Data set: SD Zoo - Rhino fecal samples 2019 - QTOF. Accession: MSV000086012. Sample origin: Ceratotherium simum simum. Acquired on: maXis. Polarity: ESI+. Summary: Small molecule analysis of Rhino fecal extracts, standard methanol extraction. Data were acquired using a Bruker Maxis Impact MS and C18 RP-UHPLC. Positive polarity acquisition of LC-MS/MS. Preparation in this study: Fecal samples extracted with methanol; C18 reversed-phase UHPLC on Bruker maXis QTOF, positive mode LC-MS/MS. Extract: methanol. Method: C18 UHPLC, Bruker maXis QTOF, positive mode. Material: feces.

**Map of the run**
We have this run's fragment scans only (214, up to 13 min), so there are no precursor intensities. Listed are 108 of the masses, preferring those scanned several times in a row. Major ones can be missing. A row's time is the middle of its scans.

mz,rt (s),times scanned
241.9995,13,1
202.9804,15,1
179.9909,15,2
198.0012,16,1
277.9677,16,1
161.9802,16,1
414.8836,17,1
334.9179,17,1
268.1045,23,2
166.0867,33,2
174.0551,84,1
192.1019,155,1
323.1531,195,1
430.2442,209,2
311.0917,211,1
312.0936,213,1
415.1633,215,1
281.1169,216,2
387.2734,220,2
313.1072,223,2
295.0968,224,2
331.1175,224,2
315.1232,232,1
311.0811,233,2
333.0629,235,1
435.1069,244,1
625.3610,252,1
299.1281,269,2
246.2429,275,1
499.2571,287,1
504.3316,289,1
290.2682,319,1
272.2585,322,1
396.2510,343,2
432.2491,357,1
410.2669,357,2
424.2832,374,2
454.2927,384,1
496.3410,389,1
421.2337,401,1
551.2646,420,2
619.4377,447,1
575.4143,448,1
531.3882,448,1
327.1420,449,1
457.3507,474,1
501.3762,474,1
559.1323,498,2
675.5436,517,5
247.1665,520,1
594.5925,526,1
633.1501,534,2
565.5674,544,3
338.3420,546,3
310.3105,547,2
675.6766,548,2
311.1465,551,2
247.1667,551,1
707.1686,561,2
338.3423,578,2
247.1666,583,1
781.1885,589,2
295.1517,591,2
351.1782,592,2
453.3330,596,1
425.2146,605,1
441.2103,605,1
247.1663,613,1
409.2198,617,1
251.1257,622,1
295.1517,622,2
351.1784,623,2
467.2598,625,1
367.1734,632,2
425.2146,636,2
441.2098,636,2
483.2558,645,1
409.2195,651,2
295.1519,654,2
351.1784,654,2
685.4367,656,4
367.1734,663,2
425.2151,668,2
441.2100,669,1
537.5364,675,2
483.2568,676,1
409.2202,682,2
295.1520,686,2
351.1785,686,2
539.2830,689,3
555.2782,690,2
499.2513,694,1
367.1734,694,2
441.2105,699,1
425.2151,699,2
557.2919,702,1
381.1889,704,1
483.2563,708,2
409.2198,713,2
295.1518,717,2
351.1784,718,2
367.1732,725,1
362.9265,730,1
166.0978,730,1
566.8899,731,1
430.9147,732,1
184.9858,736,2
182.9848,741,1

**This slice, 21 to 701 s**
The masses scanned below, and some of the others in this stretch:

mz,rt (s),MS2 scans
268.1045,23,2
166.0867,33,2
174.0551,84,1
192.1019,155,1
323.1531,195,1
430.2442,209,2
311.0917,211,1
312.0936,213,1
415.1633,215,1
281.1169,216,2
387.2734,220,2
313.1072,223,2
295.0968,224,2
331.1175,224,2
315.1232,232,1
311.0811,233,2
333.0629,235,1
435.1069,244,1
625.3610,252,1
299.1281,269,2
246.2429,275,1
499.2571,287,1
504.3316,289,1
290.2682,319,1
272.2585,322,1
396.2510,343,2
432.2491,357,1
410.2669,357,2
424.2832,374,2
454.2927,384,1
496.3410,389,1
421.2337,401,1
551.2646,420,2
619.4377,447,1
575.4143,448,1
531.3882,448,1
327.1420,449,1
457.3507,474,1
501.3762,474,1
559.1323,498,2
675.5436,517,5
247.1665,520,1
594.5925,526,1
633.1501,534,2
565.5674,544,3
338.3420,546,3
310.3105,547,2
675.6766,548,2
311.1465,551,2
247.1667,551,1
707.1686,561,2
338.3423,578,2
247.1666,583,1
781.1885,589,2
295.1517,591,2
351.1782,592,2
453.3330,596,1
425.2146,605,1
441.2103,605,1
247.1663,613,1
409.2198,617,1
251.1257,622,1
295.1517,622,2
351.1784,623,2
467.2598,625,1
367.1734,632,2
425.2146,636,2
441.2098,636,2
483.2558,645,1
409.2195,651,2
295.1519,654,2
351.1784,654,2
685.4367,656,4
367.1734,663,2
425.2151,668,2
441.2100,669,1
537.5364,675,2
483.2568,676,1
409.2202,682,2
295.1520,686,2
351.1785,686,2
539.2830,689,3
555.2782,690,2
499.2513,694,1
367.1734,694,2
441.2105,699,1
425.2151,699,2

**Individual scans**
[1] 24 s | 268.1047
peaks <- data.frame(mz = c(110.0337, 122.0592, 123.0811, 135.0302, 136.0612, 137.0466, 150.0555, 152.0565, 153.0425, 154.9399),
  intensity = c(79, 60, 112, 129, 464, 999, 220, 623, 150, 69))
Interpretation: [M+H]+ of C10H13N5O4; best candidate, uncertain: Adenosine, Nc1ncnc2c1ncn2C1OC(CO)C(O)C1O. Estimated probability 0.64. Class: Purine nucleosides.
Possible structures for C10H13N5O4 [M+H]+ (probability):
0.64 Adenosine, Nc1ncnc2c1ncn2C1OC(CO)C(O)C1O
0.03 2'-Deoxyguanosine, N=c1nc(O)c2ncn(C3CC(O)C(CO)O3)c2[nH]1
0.33 none of these
Annotated peaks:
152.0565 C5H6N5O+ (C5H8O3 lost)
150.0555 C8H8NO2+ (C2H6N4O2 lost)
136.0612 C5H6N5+ (C5H8O4 lost)
135.0302 C5H3N4O+ (C5H11NO3 lost)
122.0592 C7H8NO+ (C3H6N4O3 lost)
110.0337 C4H4N3O+ (C6H10N2O3 lost)

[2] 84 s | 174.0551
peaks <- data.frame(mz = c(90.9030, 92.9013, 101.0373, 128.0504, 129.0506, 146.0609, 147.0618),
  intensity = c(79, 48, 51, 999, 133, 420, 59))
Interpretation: [M+H]+ of C10H7NO2; best candidate, uncertain: 2-quinolinecarboxylic acid, O=C(O)c1ccc2ccccc2n1. Estimated probability 0.64.
Possible structures for C10H7NO2 [M+H]+ (probability):
0.64 2-quinolinecarboxylic acid, O=C(O)c1ccc2ccccc2n1
0.36 none of these
Annotated peaks:
146.0609 C9H8NO+ (CO lost)
128.0504 C9H6N+ (CH2O2 lost)
101.0373 C8H5+ (C2H3NO2 lost)

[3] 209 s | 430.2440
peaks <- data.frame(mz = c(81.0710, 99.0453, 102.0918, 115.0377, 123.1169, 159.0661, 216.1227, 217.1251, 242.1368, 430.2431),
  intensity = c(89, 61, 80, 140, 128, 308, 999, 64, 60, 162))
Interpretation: [M+H]+ of C21H35NO8, probably COC(=O)CCC(=O)OCCN1C(C)(C)CC(OC(=O)CCC(=O)OC)CC1(C)C. Estimated probability 0.78. Class: Carboxylic acids and derivatives.
Possible structures for C21H35NO8 [M+H]+ (probability):
0.78 COC(=O)CCC(=O)OCCN1C(C)(C)CC(OC(=O)CCC(=O)OC)CC1(C)C
0.22 none of these
Annotated peaks:
430.2431 precursor
242.1368 C12H20NO4+ (C9H16O4 lost)
216.1227 C10H18NO4+
159.0661 C7H11O4+ (*CCOC(=O)CCC(=O)OC)
123.1169 C9H15+
115.0377 C5H7O3+ (*C(=O)CCC(=O)OC)
102.0918 C5H12NO+
81.0710 C6H9+

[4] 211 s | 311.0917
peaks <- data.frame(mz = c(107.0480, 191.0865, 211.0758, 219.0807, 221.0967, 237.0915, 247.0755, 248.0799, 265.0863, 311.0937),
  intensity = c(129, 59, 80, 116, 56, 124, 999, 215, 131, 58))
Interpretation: C18H15O5+; most likely C18H14O5 as [M+H]+. No structure assigned. Estimated probability 0.87.
Annotated peaks:
311.0937 precursor
265.0863 C17H13O3+ (CH2O2 lost)
247.0755 C17H11O2+ (CH2O2 + H2O lost)
237.0915 C16H13O2+ (C2H2O3 lost)
221.0967 C16H13O+ (C2H2O4 lost)
219.0807 C16H11O+ (C2H4O4 lost)
211.0758 C14H11O2+ (C4H4O3 lost)
191.0865 C15H11+ (C3H4O5 lost)
107.0480 C7H7O+

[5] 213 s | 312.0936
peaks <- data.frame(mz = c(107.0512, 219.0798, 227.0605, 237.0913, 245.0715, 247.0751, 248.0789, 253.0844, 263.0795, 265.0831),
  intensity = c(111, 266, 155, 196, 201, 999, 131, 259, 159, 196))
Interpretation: Tentative composition C18H15O5+. What was isolated is the M+1 isotope of that ion. Estimated probability 0.81.

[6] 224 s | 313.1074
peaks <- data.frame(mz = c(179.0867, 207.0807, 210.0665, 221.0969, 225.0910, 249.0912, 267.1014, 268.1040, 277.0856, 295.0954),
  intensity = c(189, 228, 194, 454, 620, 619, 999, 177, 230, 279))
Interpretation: C18H17O5+; most likely C18H16O5 as [M+H]+. No structure assigned. Estimated probability 0.90.
Annotated peaks:
295.0954 C18H15O4+ (H2O lost)
277.0856 C18H13O3+ (2 H2O lost)
267.1014 C17H15O3+ (CH2O2 lost)
249.0912 C17H13O2+ (CH2O2 + H2O lost)
225.0910 C15H13O2+ (C3H4O3 lost)
221.0969 C16H13O+ (C2H4O4 lost)
207.0807 C15H11O+ (C3H6O4 lost)
179.0867 C14H11+ (C4H6O5 lost)

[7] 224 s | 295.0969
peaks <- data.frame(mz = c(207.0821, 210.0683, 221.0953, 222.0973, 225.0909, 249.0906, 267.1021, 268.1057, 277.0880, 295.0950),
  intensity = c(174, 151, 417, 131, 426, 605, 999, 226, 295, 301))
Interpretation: Appears at about the same time as scan 6, and the two masses fit one molecule, C18H16O5, as [M+H]+ there and [M+H-H2O]+ here. That would make the ion C18H15O4+.
Annotated peaks:
295.0950 precursor
267.1021 C17H15O3+ (CO lost)
249.0906 C17H13O2+ (CH2O2 lost)
225.0909 C15H13O2+ (C3H2O2 lost)
221.0953 C16H13O+ (C2H2O3 lost)

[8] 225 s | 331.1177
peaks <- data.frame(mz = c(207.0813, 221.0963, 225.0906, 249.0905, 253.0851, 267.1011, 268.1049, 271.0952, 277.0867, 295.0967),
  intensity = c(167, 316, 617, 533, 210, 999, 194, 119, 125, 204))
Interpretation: C18H19O6+; most likely C18H18O6 as [M+H]+. No structure assigned. Estimated probability 0.99.
Annotated peaks:
295.0967 C18H15O4+ (2 H2O lost)
277.0867 C18H13O3+ (3 H2O lost)
271.0952 C16H15O4+ (C2H4O2 lost)
267.1011 C17H15O3+ (CH2O2 + H2O lost)
253.0851 C16H13O3+ (C2H6O3 lost)
249.0905 C17H13O2+
225.0906 C15H13O2+ (C3H6O4 lost)
221.0963 C16H13O+ (C2H6O5 lost)
207.0813 C15H11O+ (C3H8O5 lost)

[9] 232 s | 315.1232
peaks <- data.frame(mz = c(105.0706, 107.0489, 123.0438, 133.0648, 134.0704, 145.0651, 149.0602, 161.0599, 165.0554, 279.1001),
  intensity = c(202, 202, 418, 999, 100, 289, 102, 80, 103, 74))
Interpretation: C18H19O5+; most likely C18H18O5 as [M+H]+. No structure assigned. Estimated probability 0.95. Class: Furanoid lignans.
Possible structures for C18H18O5 [M+H]+ (probability):
0.26 5-Hydroxyenterolactone, O=C1OCC(Cc2cccc(O)c2)C1Cc1cc(O)cc(O)c1
0.10 4'-Hydroxyenterolactone, O=C1OCC(Cc2ccc(O)c(O)c2)C1Cc1cccc(O)c1
0.08 4-Hydroxyenterolactone, O=C1OCC(Cc2cccc(O)c2)C1Cc1ccc(O)c(O)c1
0.04 6'-Hydroxyenterolactone, O=C1OCC(Cc2cc(O)ccc2O)C1Cc1cccc(O)c1
0.04 6-Hydroxyenterolactone, O=C1OCC(Cc2cccc(O)c2)C1Cc1cc(O)ccc1O
0.48 none of these
Annotated peaks:
279.1001 C18H15O3+ (2 H2O lost)
165.0554 C9H9O3+ (C9H10O2 lost)
161.0599 C10H9O2+ (C8H10O3 lost)
149.0602 C9H9O2+ (C9H10O3 lost)
145.0651 C10H9O+ (C8H10O4 lost)
133.0648 C9H9O+ (C9H10O4 lost)
107.0489 C7H7O+
105.0706 C8H9+

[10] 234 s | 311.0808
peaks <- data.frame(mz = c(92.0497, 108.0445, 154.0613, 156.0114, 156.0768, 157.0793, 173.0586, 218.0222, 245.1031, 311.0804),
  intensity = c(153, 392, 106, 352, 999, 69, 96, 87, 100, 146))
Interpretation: [M+H]+ of C12H14N4O4S, probably Sulfadimethoxine, COc1cc(NS(=O)(=O)c2ccc(N)cc2)nc(OC)n1. Estimated probability 0.79. Class: Benzene and substituted derivatives.
Possible structures for C12H14N4O4S [M+H]+ (probability):
0.79 Sulfadimethoxine, COc1cc(NS(=O)(=O)c2ccc(N)cc2)nc(OC)n1
0.09 sulphamoprine, COc1cc(OC)nc(NS(=O)(=O)c2ccc(N)cc2)n1
0.05 Sulfadoxine, COc1ncnc(NS(=O)(=O)c2ccc(N)cc2)c1OC
0.07 none of these
Annotated peaks:
311.0804 precursor
245.1031 C12H13N4O2+ (H2O2S lost)
218.0222 C6H8N3O4S+ (*S(=O)(=O)Nc1cc(OC)nc(OC)n1)
156.0768 C6H10N3O2+ (*Nc1cc(OC)nc(OC)n1)
156.0114 C6H6NO2S+ (*S(=O)(=O)c1ccc(N)cc1)
154.0613 C6H8N3O2+ (*Nc1cc(OC)nc(OC)n1)
108.0445 C6H6NO+
92.0497 C6H6N+ (*c1ccc(N)cc1)

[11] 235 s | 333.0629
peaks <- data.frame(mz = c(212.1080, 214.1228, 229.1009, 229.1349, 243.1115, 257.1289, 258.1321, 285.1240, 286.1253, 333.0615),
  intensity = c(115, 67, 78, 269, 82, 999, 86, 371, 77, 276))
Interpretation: Comes out with scan 10, and the two masses fit one molecule, C12H14N4O4S, as [M+H]+ there and [M+Na]+ here. So this ion is probably C12H14N4NaO4S+.

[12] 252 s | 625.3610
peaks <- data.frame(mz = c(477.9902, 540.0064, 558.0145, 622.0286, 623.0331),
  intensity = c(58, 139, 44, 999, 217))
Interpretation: Ion formula C34H49N4O7+; adduct and structure open. A better scan would help confirm this. Some main peaks are unassigned, so the spectrum may be mixed.

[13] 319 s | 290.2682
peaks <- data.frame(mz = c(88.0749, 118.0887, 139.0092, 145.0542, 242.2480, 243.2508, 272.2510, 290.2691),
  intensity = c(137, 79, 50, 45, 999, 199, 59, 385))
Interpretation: Ion formula C16H36NO3+; adduct and structure open. A better scan would help confirm this. Estimated probability 0.91.
Annotated peaks:
290.2691 precursor
242.2480 C15H32NO+ (CH4O2 lost)
88.0749 C4H10NO+

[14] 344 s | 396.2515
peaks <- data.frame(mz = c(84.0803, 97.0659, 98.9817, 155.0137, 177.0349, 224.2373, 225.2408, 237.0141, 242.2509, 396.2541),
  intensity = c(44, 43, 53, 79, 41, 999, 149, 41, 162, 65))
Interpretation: C18H39NO6P+; most likely C18H38NO6P as [M+H]+. No structure assigned. Estimated probability 0.79.
Annotated peaks:
396.2541 precursor
224.2373 C15H30N+ (C3H9O6P lost)
97.0659 C6H9O+
84.0803 C5H10N+

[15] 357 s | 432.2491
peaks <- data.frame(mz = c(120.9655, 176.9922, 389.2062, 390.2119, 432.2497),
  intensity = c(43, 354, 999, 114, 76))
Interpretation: Likely the lipid LPE O-14:1 (C19H40NO6P, [M+Na]+). Estimated probability 0.88.
Annotated peaks:
432.2497 precursor
389.2062 C17H35NaO6P+ (C2H5N lost)
176.9922 C3H7NaO5P+

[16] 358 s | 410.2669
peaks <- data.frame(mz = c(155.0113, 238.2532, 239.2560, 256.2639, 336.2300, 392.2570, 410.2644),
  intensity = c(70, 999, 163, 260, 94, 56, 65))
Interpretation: Appears at about the same time as scan 15, and the two masses fit one molecule, C19H40NO6P, as [M+Na]+ there and [M+H]+ here. [M+H]+ of LPE O-14:1, C19H40NO6P. Estimated probability 0.93.
Annotated peaks:
410.2644 precursor
392.2570 C19H39NO5P+ (H2O lost)
336.2300 C16H35NO4P+ (C3H6O2 lost)
256.2639 C16H34NO+ (C3H7O5P lost)
238.2532 C16H32N+ (C3H9O6P lost)

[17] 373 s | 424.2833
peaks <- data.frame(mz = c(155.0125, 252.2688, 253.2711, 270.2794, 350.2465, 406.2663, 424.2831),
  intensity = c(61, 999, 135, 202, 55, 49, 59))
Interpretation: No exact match. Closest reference: LPE O-16:1 ([M+H]+ 438.2979), shifted by -14.0157 (-CH2). That gives C20H42NO6P ([M+H]+). Likely change: one CH2 fewer (demethylated form or lower homolog).
Annotated peaks:
424.2831 precursor
350.2465 C17H37NO4P+ (C3H6O2 lost)
270.2794 C17H36NO+ (C3H7O5P lost)
252.2688 C17H34N+ (C3H9O6P lost)

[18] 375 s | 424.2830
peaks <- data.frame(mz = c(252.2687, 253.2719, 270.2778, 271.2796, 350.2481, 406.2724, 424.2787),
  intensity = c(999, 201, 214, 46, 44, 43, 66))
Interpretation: C20H43NO6P+; most likely C20H42NO6P as [M+H]+. No structure assigned. Estimated probability 0.89. Class: Glycerophospholipids.
Annotated peaks:
424.2787 precursor
406.2724 C20H41NO5P+ (H2O lost)
270.2778 C17H36NO+ (C3H7O5P lost)
252.2687 C17H34N+ (C3H9O6P lost)

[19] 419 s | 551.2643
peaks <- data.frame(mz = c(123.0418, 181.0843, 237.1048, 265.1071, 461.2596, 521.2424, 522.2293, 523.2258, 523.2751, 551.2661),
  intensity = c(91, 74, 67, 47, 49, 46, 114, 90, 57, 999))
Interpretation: C33H35N4O4+; most likely C33H34N4O4 as [M+H]+. No structure assigned. A better scan would help confirm this. Estimated probability 0.70.
Possible structures for C33H34N4O4 [M+H]+ (probability):
0.12 CCCC1=C(C)c2cc3nc(cc4[nH]c(cc5[nH]c6c(c1n2)C(=O)OC(=O)c6c5C)C(CC)C4C)C(C(C)=O)=C3C
0.03 CCC1=C(C)C2=NC1=CC1=NC3=C(C(=O)OC(=O)C3=C1C)C1=NC(=CC3=NC(=C2)C(CC)=C3C)C(C)C1CCCO (in silico)
0.85 none of these
Annotated peaks:
551.2661 precursor
461.2596 C32H33N2O+ (CH2N2O3 lost)
265.1071 C15H13N4O+

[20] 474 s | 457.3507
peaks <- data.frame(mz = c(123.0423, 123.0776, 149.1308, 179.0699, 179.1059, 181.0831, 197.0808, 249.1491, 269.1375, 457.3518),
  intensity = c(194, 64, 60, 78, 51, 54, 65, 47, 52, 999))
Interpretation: Candidate ion formulas, none certain: C24H50NaO6+ 0.12.

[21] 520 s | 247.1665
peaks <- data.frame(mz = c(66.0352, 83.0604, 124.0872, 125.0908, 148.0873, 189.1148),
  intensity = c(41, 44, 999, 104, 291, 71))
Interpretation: Tentative composition C12H19N6+. Estimated probability 0.74.
Annotated peaks:
148.0873 C8H10N3+ (C4H9N3 lost)
124.0872 C6H10N3+ (C6H9N3 lost)
83.0604 C4H7N2+ (C8H12N4 lost)

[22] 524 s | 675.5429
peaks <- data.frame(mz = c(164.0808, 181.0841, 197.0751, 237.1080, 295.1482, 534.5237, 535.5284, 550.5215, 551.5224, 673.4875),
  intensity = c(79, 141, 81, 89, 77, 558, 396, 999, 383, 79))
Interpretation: Ion formula C37H76N2O6P+; adduct and structure open. Estimated probability 0.92. Class: Organic phosphoric acids and derivatives.
Annotated peaks:
550.5215 C35H68NO3+ (C2H8NO3P lost)
534.5237 C35H68NO2+ (C2H8NO4P lost)

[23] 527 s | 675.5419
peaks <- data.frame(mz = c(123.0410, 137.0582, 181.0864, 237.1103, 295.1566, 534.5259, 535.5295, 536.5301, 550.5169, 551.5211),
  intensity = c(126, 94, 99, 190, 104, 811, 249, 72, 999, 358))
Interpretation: Likely the lipid PE-Cer 35:1;O2 (C37H75N2O6P, [M+H]+). Estimated probability 0.87.
Annotated peaks:
550.5169 C35H68NO3+ (C2H8NO3P lost)
534.5259 C35H68NO2+ (C2H8NO4P lost)
181.0864 C10H13O3+
137.0582 C8H9O2+

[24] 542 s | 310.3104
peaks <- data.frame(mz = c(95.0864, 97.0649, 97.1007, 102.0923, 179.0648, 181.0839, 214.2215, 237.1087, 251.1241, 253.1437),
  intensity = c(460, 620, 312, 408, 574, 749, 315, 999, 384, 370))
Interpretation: Tentative composition C20H40NO+. A better scan would help confirm this. Some main peaks are unassigned, so the spectrum may be mixed.

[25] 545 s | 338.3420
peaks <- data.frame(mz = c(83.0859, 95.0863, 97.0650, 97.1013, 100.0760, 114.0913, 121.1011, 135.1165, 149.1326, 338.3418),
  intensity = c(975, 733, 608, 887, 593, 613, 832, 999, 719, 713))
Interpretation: Ion formula C22H44NO+; adduct and structure open. Estimated probability 1.00.
Annotated peaks:
338.3418 precursor
149.1326 C11H17+
135.1165 C10H15+
121.1011 C9H13+
114.0913 C6H12NO+
100.0760 C5H10NO+
97.1013 C7H13+
97.0650 C6H9O+
95.0863 C7H11+
83.0859 C6H11+

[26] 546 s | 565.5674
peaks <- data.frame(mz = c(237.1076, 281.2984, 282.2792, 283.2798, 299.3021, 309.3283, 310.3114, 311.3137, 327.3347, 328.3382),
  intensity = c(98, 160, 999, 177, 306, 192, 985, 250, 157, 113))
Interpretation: Likely N-[2-(hexadecanoylamino)ethyl]octadecanamide, CCCCCCCCCCCCCCCCCC(=O)NCCNC(=O)CCCCCCCCCCCCCCC or a close isomer (C36H72N2O2, [M+H]+). Estimated probability 0.74. Class: Fatty Acyls. A better scan would help confirm this.
Annotated peaks:
327.3347 C20H43N2O+
310.3114 C20H40NO+
309.3283 C20H41N2+
282.2792 C18H36NO+

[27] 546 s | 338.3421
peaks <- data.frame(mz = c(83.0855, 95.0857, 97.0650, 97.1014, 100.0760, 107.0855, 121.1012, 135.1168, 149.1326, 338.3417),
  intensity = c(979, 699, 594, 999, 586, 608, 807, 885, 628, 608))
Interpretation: Ion formula C22H44NO+; adduct and structure open. Estimated probability 1.00. Class: Fatty Acyls.
Annotated peaks:
338.3417 precursor
149.1326 C11H17+
135.1168 C10H15+
121.1012 C9H13+
107.0855 C8H11+
100.0760 C5H10NO+
97.1014 C7H13+
97.0650 C6H9O+
95.0857 C7H11+
83.0855 C6H11+

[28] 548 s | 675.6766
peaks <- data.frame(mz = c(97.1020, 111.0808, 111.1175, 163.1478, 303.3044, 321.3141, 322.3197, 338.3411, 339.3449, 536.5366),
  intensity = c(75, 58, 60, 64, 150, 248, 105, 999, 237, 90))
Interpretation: Ion formula C44H87N2O2+; adduct and structure open. Estimated probability 0.99. Class: Fatty Acyls.
Annotated peaks:
536.5366 C35H70NO2+ (C9H17N lost)
338.3411 C22H44NO+
321.3141 C22H41O+
303.3044 C22H39+
163.1478 C12H19+
111.1175 C8H15+
111.0808 C7H11O+
97.1020 C7H13+

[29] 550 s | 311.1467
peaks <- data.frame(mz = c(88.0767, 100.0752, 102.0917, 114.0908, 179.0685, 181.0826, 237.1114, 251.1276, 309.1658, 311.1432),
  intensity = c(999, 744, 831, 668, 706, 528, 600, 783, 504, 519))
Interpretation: Tentative composition C14H24NaO6+. A better scan would help confirm this. Estimated probability 0.76.
Annotated peaks:
311.1432 precursor
251.1276 C14H19O4+
181.0826 C8H14NaO3+ (C6H10O3 lost)
179.0685 C8H12NaO3+ (C6H12O3 lost)

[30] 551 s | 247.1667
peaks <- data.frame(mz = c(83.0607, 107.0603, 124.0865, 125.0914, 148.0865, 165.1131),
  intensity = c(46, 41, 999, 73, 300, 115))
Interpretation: Tentative composition C12H19N6+. Estimated probability 0.74.
Annotated peaks:
165.1131 C8H13N4+ (C4H6N2 lost)
148.0865 C8H10N3+ (C4H9N3 lost)
124.0865 C6H10N3+ (C6H9N3 lost)
107.0603 C6H7N2+ (C6H12N4 lost)
83.0607 C4H7N2+ (C8H12N4 lost)

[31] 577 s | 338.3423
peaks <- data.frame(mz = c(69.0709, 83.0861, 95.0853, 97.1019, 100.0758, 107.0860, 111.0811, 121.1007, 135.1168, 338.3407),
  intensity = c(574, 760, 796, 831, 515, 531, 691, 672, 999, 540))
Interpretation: C22H44NO+; most likely C22H43NO as [M+H]+. No structure assigned. Estimated probability 0.95. Class: Fatty Acyls.
Annotated peaks:
338.3407 precursor
135.1168 C10H15+
121.1007 C9H13+
111.0811 C7H11O+
107.0860 C8H11+
100.0758 C5H10NO+
97.1019 C7H13+
95.0853 C7H11+
83.0861 C6H11+
69.0709 C5H9+

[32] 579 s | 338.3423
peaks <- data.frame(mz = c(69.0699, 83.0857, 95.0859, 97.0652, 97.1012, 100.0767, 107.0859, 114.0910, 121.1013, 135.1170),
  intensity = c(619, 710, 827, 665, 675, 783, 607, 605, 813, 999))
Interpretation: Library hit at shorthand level: FA 22:1 amide | C22H43NO | [M+H]+.
Annotated peaks:
135.1170 C10H15+
121.1013 C9H13+
114.0910 C6H12NO+
107.0859 C8H11+
100.0767 C5H10NO+
97.1012 C7H13+
97.0652 C6H9O+
95.0859 C7H11+
83.0857 C6H11+
69.0699 C5H9+

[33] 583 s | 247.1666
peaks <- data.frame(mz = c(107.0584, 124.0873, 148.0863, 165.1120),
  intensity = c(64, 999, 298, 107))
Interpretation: Tentative composition C12H19N6+. Estimated probability 0.74.
Annotated peaks:
165.1120 C8H13N4+ (C4H6N2 lost)
148.0863 C8H10N3+ (C4H9N3 lost)
124.0873 C6H10N3+ (C6H9N3 lost)

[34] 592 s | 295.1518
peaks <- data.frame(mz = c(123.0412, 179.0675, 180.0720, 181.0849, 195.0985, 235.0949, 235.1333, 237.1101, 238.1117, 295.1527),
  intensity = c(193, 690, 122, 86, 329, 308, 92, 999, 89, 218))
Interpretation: Tentative composition C14H24NaO5+. Estimated probability 0.80.
Possible structures for C14H24O5 [M+Na]+ (probability):
0.16 1,2-bis[(4S)-2,2-dimethyl-1,3-dioxolan-4-yl]but-3-en-2-ol, C=CC(O)(CC1COC(C)(C)O1)C1COC(C)(C)O1
0.84 none of these
Annotated peaks:
295.1527 precursor
235.1333 C14H19O3+
235.0949 C11H16NaO4+ (C3H8O lost)
195.0985 C9H16NaO3+ (C5H8O2 lost)
181.0849 C10H13O3+
179.0675 C8H12NaO3+ (C6H12O2 lost)

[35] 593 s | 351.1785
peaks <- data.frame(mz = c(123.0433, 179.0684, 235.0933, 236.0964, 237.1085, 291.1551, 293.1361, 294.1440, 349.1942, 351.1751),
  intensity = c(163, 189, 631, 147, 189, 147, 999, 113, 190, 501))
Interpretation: C17H28NaO6+; most likely C17H28O6 as [M+Na]+. No structure assigned. Estimated probability 0.83.
Annotated peaks:
351.1751 precursor
291.1551 C15H24NaO4+ (C2H4O2 lost)
235.0933 C11H16NaO4+ (C6H12O2 lost)
179.0684 C8H12NaO3+ (C9H16O3 lost)

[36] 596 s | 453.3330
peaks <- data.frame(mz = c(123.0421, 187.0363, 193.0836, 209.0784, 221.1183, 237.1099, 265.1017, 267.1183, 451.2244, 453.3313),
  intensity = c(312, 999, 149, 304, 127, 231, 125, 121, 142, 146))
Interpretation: Tentative composition C28H46NaO3+. Estimated probability 0.59.
Possible structures for C28H46O3 [M+Na]+ (probability):
0.11 Cc1cc(O)c(C=O)c2c1OC(C)(CCCC(C)CCCC(C)CCCC(C)C)CC2
0.06 CC(=CCC1=C(O)C(C)=C(C)C(=O)C1=O)CCCC(C)CCCC(C)CCCC(C)C
0.05 Cc1c(O)cc2c(c1C)OC(C)(CCCC(C)CCCC(C)CCCC(C)C)CC2=O
0.05 CC(=O)c1c(O)ccc2c1OC(C)(CCCC(C)CCCC(C)CCCC(C)C)CC2
0.05 Cc1c(O)cc2c(c1C=O)OC(C)(CCCC(C)CCCC(C)CCCC(C)C)CC2
0.68 none of these
Annotated peaks:
453.3313 precursor
221.1183 C13H17O3+
193.0836 C9H14NaO3+
187.0363 C9H8NaO3+

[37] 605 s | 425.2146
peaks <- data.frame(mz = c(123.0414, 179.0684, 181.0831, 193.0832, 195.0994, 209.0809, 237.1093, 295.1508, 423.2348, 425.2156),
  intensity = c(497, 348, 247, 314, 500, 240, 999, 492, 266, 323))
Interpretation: C20H34NaO8+; most likely C20H34O8 as [M+Na]+. No structure assigned. Estimated probability 0.89.
Annotated peaks:
425.2156 precursor
295.1508 C14H24NaO5+ (C6H10O3 lost)
209.0809 C11H13O4+
195.0994 C9H16NaO3+
193.0832 C9H14NaO3+
181.0831 C8H14NaO3+
179.0684 C8H12NaO3+

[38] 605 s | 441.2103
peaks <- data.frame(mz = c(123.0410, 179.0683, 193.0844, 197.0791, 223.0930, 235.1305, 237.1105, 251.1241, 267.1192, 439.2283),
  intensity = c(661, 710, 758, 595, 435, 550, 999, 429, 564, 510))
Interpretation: C20H34NaO9+; most likely C20H34O9 as [M+Na]+. No structure assigned. A better scan would help confirm this. Estimated probability 0.81.
Annotated peaks:
267.1192 C12H20NaO5+ (C8H14O4 lost)
251.1241 C12H20NaO4+ (C8H14O5 lost)
235.1305 C12H20NaO3+
223.0930 C10H16NaO4+
179.0683 C8H12NaO3+

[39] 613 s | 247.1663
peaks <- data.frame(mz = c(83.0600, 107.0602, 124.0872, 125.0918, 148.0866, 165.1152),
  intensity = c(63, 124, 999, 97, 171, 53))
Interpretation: Tentative composition C12H19N6+. Estimated probability 0.74.
Annotated peaks:
148.0866 C8H10N3+ (C4H9N3 lost)
124.0872 C6H10N3+ (C6H9N3 lost)
107.0602 C6H7N2+ (C6H12N4 lost)
83.0600 C4H7N2+ (C8H12N4 lost)

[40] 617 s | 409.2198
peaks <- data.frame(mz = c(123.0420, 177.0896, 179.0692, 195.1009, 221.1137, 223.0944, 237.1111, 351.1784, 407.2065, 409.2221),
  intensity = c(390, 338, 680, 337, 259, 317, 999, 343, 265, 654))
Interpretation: Tentative composition C20H34NaO7+. This spectrum alone may not be enough to confirm it. Estimated probability 0.65.
Annotated peaks:
409.2221 precursor
221.1137 C11H18NaO3+ (C9H16O4 lost)
195.1009 C11H15O3+
179.0692 C10H11O3+

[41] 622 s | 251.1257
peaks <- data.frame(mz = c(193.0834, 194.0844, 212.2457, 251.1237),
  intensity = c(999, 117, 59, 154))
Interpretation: C12H20NaO4+; most likely C12H20O4 as [M+Na]+. No structure assigned. Estimated probability 0.72.
Annotated peaks:
251.1237 precursor
193.0834 C9H14NaO3+ (C3H6O lost)

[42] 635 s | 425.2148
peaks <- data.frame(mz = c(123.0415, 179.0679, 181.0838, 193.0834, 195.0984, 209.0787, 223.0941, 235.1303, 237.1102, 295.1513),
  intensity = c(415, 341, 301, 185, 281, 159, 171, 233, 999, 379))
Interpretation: C20H34NaO8+; most likely C20H34O8 as [M+Na]+. No structure assigned. Estimated probability 0.91.
Annotated peaks:
235.1303 C12H20NaO3+ (C8H14O5 lost)
223.0941 C10H16NaO4+
209.0787 C9H14NaO4+
195.0984 C9H16NaO3+
193.0834 C9H14NaO3+
181.0838 C8H14NaO3+
179.0679 C8H12NaO3+

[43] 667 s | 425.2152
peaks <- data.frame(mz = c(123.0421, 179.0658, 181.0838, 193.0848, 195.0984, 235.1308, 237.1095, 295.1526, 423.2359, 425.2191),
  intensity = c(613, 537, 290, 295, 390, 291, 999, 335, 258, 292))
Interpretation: C20H34NaO8+; most likely C20H34O8 as [M+Na]+. No structure assigned. Estimated probability 0.90.
Annotated peaks:
195.0984 C9H16NaO3+
193.0848 C11H13O3+
181.0838 C8H14NaO3+

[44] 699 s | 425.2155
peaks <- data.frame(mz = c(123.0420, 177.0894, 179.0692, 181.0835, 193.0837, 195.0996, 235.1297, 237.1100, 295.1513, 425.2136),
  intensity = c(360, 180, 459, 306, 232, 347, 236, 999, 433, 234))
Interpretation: C20H34NaO8+; most likely C20H34O8 as [M+Na]+. No structure assigned. Estimated probability 0.90.
Annotated peaks:
425.2136 precursor
235.1297 C12H20NaO3+ (C8H14O5 lost)
195.0996 C9H16NaO3+
193.0837 C9H14NaO3+
181.0835 C8H14NaO3+
179.0692 C10H11O3+

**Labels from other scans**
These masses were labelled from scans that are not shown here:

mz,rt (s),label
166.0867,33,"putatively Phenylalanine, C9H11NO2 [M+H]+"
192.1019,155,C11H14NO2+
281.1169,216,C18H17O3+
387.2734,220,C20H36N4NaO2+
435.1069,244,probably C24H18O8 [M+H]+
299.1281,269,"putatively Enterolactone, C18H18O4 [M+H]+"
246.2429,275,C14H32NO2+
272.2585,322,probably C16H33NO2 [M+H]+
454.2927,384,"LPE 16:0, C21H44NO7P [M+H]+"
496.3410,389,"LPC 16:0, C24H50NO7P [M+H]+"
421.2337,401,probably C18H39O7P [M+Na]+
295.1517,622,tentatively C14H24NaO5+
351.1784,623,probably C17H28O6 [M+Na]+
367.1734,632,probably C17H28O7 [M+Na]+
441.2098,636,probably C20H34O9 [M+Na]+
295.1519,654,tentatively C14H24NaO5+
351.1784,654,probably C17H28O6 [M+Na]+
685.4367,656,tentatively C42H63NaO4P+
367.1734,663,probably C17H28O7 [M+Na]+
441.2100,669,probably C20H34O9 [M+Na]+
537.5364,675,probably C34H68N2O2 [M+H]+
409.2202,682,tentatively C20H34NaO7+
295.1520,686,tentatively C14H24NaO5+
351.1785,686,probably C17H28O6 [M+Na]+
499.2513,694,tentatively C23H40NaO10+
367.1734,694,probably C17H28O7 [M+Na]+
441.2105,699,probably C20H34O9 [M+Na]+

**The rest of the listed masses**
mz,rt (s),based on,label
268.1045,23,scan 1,"tentatively Adenosine, C10H13N5O4 [M+H]+"
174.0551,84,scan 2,"tentatively 2-quinolinecarboxylic acid, C10H7NO2 [M+H]+"
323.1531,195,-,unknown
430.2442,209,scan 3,"likely COC(=O)CCC(=O)OCCN1C(C)(C)CC(OC(=O)CCC(=O)OC)CC1(C)C, C21H35NO8 [M+H]+, usually a lab contaminant"
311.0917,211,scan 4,probably C18H14O5 [M+H]+
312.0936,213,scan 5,perhaps an isotope peak of C18H15O5+
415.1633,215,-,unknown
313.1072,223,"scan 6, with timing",probably [M+H-H2O]+ of the molecule that gives 331.1175 (C18H18O6)
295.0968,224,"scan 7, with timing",probably [M+H-2H2O]+ of the molecule that gives 331.1175 (C18H18O6)
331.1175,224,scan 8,probably C18H18O6 [M+H]+
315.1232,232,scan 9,probably C18H18O5 [M+H]+
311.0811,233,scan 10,"likely Sulfadimethoxine, C12H14N4O4S [M+H]+, often an added standard"
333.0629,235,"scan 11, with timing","probably [M+Na]+ of the molecule that gives 311.0811 (likely Sulfadimethoxine), often an added standard"
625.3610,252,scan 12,probably C34H49N4O7+ (the spectrum may be mixed)
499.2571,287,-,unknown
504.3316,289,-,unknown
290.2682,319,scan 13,probably C16H36NO3+
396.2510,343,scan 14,probably C18H38NO6P [M+H]+
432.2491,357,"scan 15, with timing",probably [M+Na]+ of the molecule that gives 410.2669 (LPE O-14:1)
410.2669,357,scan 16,"LPE O-14:1, C19H40NO6P [M+H]+"
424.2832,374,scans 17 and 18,probably C20H42NO6P [M+H]+
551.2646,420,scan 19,probably C33H34N4O4 [M+H]+
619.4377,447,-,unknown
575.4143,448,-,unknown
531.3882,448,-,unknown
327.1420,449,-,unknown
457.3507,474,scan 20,unknown
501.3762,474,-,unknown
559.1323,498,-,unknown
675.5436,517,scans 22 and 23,"likely PE-Cer 35:1;O2, C37H75N2O6P [M+H]+"
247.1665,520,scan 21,tentatively C12H19N6+
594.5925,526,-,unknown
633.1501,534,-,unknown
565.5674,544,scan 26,"likely N-[2-(hexadecanoylamino)ethyl]octadecanamide or an isomer, C36H72N2O2 [M+H]+, usually a lab contaminant"
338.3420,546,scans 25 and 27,C22H44NO+
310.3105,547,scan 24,tentatively C20H40NO+ (the spectrum may be mixed)
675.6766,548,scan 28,C44H87N2O2+
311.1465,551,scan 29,tentatively C14H24NaO6+
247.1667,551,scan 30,tentatively C12H19N6+
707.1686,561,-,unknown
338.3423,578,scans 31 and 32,"putatively FA 22:1 amide, C22H43NO [M+H]+, usually a lab contaminant"
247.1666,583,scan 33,tentatively C12H19N6+
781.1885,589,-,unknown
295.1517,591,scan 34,tentatively C14H24NaO5+
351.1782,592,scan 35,probably C17H28O6 [M+Na]+
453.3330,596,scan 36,tentatively C28H46NaO3+
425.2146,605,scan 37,probably C20H34O8 [M+Na]+
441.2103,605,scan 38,probably C20H34O9 [M+Na]+
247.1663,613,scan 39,tentatively C12H19N6+
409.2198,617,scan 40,tentatively C20H34NaO7+
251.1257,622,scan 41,probably C12H20O4 [M+Na]+
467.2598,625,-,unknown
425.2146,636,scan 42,probably C20H34O8 [M+Na]+
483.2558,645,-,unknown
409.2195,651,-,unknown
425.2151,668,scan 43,probably C20H34O8 [M+Na]+
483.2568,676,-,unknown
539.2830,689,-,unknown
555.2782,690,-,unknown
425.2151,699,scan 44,probably C20H34O8 [M+Na]+

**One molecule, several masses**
- At 224 s, 3 masses probably come from one molecule, C18H18O6: 331.1175 [M+H]+, 313.1072 [M+H-H2O]+ and 295.0968 [M+H-2H2O]+.
- At 233 s, 2 masses probably come from one molecule, likely Sulfadimethoxine (C12H14N4O4S), often an added standard: 311.0811 [M+H]+ and 333.0629 [M+Na]+.
- At 357 s, 2 masses probably come from one molecule, LPE O-14:1 (C19H40NO6P): 410.2669 [M+H]+ and 432.2491 [M+Na]+.